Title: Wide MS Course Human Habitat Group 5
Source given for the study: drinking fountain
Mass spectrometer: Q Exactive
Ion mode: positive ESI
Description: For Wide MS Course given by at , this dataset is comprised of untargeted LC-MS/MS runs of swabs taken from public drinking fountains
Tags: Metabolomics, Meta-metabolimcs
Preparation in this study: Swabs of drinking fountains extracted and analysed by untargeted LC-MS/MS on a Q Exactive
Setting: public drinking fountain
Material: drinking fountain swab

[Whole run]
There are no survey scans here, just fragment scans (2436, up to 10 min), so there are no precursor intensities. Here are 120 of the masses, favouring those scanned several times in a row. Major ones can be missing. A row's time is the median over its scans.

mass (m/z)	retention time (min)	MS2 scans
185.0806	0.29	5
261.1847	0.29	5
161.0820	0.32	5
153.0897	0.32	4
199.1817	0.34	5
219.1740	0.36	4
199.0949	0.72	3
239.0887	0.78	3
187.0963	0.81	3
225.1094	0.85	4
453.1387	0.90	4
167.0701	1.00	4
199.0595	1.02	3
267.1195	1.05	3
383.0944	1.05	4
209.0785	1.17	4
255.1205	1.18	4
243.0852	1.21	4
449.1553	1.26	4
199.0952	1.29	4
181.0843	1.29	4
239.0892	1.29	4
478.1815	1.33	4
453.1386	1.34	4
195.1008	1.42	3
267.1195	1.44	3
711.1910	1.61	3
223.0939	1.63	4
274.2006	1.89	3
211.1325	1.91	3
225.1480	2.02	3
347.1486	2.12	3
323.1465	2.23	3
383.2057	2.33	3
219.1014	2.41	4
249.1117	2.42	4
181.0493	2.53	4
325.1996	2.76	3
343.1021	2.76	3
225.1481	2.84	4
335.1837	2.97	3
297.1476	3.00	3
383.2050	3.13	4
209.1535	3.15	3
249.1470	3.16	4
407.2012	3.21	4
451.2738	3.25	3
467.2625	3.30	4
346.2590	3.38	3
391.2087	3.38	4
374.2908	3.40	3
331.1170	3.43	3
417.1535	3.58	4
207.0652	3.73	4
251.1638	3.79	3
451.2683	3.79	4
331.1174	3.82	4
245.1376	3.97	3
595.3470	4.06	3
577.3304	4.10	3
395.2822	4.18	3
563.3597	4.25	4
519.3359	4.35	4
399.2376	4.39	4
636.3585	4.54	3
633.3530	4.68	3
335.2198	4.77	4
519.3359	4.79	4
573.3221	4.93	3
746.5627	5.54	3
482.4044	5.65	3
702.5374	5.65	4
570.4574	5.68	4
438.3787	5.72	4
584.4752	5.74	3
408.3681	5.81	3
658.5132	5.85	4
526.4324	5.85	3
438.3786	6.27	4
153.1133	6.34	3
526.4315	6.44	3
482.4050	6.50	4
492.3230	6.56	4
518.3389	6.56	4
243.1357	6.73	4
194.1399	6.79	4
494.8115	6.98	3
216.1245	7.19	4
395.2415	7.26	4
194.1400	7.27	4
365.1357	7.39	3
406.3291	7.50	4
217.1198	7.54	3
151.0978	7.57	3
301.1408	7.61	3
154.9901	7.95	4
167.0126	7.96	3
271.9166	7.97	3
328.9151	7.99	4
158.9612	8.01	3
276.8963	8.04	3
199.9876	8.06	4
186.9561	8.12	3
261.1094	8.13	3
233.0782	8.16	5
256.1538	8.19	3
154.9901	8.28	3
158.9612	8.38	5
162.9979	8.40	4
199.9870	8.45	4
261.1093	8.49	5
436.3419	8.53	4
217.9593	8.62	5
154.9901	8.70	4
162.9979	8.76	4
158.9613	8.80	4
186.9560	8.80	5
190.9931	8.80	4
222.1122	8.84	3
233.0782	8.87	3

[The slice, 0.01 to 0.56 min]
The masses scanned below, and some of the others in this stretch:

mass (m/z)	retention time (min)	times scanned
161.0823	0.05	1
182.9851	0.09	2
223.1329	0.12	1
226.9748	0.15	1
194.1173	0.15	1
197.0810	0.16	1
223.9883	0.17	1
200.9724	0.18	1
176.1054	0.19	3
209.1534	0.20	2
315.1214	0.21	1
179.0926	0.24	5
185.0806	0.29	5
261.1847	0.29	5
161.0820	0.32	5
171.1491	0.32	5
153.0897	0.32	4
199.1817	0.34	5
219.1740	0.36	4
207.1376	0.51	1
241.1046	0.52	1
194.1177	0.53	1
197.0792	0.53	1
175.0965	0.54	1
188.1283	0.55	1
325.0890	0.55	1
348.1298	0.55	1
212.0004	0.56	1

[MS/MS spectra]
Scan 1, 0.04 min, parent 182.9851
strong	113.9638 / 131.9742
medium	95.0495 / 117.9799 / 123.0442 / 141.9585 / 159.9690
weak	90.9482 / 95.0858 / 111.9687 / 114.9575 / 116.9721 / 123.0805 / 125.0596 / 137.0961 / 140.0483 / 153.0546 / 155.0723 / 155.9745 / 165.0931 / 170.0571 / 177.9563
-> Probably not a sample metabolite as such: iron adduct ion, FeC5H7N2O2+.

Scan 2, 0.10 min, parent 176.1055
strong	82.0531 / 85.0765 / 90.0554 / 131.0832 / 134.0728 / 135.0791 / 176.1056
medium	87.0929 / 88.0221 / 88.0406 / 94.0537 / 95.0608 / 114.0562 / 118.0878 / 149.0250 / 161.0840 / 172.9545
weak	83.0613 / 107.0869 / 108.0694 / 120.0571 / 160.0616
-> Mass differences fit CH3NO to 131.0832.

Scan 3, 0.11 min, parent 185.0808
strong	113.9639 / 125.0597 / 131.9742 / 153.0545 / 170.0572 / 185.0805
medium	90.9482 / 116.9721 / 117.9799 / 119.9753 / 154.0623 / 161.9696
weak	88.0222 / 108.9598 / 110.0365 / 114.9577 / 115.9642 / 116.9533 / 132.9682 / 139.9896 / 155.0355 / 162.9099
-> Ion C9H13O4+, likely [M+H]+ of C9H12O4; structure open. Much of the strong signal is not assigned to this ion.

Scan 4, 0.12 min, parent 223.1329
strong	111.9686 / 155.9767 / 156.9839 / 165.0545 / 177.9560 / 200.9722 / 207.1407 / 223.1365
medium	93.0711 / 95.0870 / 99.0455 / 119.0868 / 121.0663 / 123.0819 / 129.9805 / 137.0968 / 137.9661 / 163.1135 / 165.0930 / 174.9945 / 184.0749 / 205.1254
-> Tentative composition C13H19O3+. This spectrum alone may not be enough to confirm it. Much of the strong signal is not assigned to this ion.

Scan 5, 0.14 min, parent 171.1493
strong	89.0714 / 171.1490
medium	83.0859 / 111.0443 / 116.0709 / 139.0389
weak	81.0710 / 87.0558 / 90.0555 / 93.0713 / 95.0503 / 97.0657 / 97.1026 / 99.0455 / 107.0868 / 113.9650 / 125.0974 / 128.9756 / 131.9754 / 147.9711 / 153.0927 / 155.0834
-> Ion C9H19N2O+, likely [M+H]+ of C9H18N2O; structure open.
Possible structures for C9H18N2O [M+H]+ (probability): 3-Cyclohexyl-1,1-dimethylurea, CN(C)C(=O)NC1CCCCC1 (24%); 1-Cyclohexyl-3-ethylurea, CCNC(=O)NC1CCCCC1 (5%); other (71%)
Annotated peaks: m/z 83.0859 C6H11+ (loss of C3H8N2O); m/z 87.0558 C3H7N2O+ (loss of C6H12); m/z 89.0714 C3H9N2O+ (loss of C6H10); m/z 97.0657 C6H9O+ (loss of C3H10N2); m/z 171.1490 precursor

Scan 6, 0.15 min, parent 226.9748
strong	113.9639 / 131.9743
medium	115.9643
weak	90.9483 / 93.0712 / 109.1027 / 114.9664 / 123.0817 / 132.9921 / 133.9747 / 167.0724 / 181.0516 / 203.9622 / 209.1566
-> Likely inorganic or metal-containing ion.

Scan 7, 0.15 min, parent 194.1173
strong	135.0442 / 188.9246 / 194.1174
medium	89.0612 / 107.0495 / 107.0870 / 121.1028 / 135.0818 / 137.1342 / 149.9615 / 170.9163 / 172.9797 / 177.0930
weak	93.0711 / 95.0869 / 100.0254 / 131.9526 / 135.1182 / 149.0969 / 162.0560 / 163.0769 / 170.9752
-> The ion is C11H16NO2+.

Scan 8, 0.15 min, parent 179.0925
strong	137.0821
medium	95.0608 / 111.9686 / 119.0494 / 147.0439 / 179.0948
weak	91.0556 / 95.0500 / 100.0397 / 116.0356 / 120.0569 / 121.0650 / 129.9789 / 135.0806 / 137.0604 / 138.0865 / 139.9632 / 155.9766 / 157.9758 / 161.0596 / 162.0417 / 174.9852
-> Tentative composition C8H11N4O+.
Annotated peaks: m/z 95.0500 C6H7O+ (loss of C2H4N4); m/z 95.0608 C5H7N2+ (loss of C3H4N2O); m/z 137.0821 C6H9N4+ (loss of C2H2O); m/z 179.0948 precursor

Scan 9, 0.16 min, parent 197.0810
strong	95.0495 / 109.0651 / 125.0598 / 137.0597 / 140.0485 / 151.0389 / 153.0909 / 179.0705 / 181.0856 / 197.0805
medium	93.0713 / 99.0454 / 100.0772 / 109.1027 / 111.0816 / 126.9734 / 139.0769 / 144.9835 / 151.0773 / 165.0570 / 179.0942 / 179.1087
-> The ion is C10H13O4+.

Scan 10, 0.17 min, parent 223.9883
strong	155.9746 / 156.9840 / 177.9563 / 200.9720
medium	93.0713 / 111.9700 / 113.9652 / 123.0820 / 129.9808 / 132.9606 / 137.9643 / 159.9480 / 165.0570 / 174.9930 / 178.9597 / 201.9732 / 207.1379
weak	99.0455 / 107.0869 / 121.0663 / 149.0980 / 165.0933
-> Likely inorganic or metal-containing ion.

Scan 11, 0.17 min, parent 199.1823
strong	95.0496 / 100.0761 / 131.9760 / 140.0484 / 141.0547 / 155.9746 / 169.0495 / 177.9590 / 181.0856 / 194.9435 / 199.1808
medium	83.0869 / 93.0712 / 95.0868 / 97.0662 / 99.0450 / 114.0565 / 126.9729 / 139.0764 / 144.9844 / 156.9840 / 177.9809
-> Fragments with one fitting formula: 100.0761 C5H10NO+.

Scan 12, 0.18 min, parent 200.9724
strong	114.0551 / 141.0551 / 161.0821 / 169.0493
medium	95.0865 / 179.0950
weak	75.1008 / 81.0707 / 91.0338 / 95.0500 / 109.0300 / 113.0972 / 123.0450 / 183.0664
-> Likely inorganic or metal-containing ion. This scan alone may not settle the call.

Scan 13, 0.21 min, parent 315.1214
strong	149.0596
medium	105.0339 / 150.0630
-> Likely Diethylene glycol dibenzoate, O=C(OCCOCCOC(=O)c1ccccc1)c1ccccc1 or a close isomer (C18H18O5, [M+H]+).
Possible structures for C18H18O5 [M+H]+ (probability): Diethylene glycol dibenzoate, O=C(OCCOCCOC(=O)c1ccccc1)c1ccccc1 (42%); other (58%)
Annotated peaks: m/z 105.0339 C7H5O+; m/z 149.0596 C9H9O2+ (loss of C9H10O3)

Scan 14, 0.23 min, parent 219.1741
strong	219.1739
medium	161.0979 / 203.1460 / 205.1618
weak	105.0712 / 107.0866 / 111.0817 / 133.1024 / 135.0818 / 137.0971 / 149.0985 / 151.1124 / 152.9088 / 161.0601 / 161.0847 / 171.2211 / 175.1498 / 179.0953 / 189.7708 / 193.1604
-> The ion is C15H23O+. This scan alone may not settle the call.

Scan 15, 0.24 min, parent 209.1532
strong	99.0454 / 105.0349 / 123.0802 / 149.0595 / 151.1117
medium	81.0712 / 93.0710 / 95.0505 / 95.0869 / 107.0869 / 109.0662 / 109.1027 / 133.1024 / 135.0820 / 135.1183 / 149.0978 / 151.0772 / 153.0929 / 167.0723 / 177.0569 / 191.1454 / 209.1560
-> The ion is C13H21O2+.

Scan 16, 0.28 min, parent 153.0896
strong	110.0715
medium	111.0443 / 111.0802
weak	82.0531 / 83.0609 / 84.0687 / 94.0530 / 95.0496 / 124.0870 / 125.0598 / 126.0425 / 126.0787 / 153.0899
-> Ion C9H13O2+, likely [M+H]+ of C9H12O2; structure open.

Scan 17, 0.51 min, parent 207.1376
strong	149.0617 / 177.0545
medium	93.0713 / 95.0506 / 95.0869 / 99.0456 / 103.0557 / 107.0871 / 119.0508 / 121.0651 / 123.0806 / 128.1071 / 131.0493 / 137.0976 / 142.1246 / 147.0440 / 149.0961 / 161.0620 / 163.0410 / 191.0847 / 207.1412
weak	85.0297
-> Tentative composition C13H19O2+. Much of the strong signal is not assigned to this ion.

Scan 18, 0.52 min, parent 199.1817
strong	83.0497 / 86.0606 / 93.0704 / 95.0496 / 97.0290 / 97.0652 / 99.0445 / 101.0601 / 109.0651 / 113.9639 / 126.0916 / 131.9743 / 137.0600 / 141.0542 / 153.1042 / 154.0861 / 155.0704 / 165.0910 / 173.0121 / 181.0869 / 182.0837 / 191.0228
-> Likely inorganic or metal-containing ion. This scan alone may not settle the call.

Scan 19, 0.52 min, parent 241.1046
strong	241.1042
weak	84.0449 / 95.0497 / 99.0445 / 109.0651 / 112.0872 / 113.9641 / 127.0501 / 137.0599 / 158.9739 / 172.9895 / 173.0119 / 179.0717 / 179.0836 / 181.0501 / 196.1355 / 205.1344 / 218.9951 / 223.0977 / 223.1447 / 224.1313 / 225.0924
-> Fragments with one fitting formula: 99.0445 C5H7O2+, 84.0449 C4H6NO+. Often a marker: 84.0449 (glutamate or glutamine fragment); isomers are possible.

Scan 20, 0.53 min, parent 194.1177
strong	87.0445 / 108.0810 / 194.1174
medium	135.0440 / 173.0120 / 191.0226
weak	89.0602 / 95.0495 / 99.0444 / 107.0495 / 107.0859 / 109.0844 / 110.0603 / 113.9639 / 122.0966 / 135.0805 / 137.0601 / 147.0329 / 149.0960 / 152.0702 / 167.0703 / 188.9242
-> Tentative composition C11H16NO2+. This scan alone may not settle the call.
Annotated peaks: m/z 87.0445 C4H7O2+ (loss of C7H9N); m/z 95.0495 C6H7O+ (loss of C5H9NO); m/z 99.0444 C5H7O2+ (loss of C6H9N); m/z 107.0495 C7H7O+ (loss of C4H9NO); m/z 107.0859 C8H11+ (loss of C3H5NO2); m/z 108.0810 C7H10N+ (loss of C4H6O2); m/z 110.0603 C6H8NO+ (loss of C5H8O); m/z 122.0966 C8H12N+ (loss of C3H4O2); m/z 135.0440 C8H7O2+ (loss of C3H9N); m/z 152.0702 C8H10NO2+ (loss of C3H6); m/z 194.1174 precursor

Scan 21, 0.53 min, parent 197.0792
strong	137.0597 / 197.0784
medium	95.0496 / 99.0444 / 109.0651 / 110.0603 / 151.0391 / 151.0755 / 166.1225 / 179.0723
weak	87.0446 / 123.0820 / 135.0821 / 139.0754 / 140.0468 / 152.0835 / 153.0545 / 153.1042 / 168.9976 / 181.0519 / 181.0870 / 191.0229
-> The ion is C8H14NaO4+. Another ion of the same compound would help confirm this.

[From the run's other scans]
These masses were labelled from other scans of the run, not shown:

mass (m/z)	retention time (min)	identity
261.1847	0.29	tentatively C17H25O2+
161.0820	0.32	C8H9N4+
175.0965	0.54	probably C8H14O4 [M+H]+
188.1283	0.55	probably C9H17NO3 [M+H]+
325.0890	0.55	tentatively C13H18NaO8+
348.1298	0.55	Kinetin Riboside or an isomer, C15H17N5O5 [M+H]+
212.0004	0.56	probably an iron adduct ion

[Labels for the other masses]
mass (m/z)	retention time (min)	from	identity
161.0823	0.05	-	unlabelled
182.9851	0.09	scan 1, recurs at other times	probably an iron adduct ion (perhaps background, or a peak's tail)
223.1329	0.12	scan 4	tentatively C13H19O3+ (the spectrum may be mixed)
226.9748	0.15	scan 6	probably an inorganic or metal-containing ion
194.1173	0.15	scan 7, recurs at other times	probably C11H16NO2+ (perhaps background, or a peak's tail)
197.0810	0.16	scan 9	probably C10H13O4+
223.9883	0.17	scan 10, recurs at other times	probably an inorganic or metal-containing ion (perhaps background, or a peak's tail)
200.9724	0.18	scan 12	probably an inorganic or metal-containing ion
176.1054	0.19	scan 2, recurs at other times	unlabelled (perhaps background, or a peak's tail)
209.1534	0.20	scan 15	probably C13H21O2+
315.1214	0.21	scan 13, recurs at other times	likely Diethylene glycol dibenzoate or an isomer, C18H18O5 [M+H]+, usually a lab contaminant (perhaps background, or a peak's tail)
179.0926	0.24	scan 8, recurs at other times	tentatively C8H11N4O+ (perhaps background, or a peak's tail)
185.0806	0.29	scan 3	probably C9H12O4 [M+H]+ (the spectrum may be mixed)
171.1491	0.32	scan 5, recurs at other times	probably C9H18N2O [M+H]+ (perhaps background, or a peak's tail)
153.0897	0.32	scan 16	probably C9H12O2 [M+H]+
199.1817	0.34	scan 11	unlabelled
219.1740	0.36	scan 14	probably C15H23O+
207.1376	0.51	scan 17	tentatively C13H19O2+ (the spectrum may be mixed)
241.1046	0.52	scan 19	unlabelled
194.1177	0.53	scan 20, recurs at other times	tentatively C11H16NO2+ (perhaps background, or a peak's tail)
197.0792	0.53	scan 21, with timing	probably [M+Na]+ of the molecule that gives 175.0965 (C8H14O4)

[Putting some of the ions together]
- At 0.54 min, 2 masses probably come from one molecule, C8H14O4: 175.0965 [M+H]+ and 197.0792 [M+Na]+.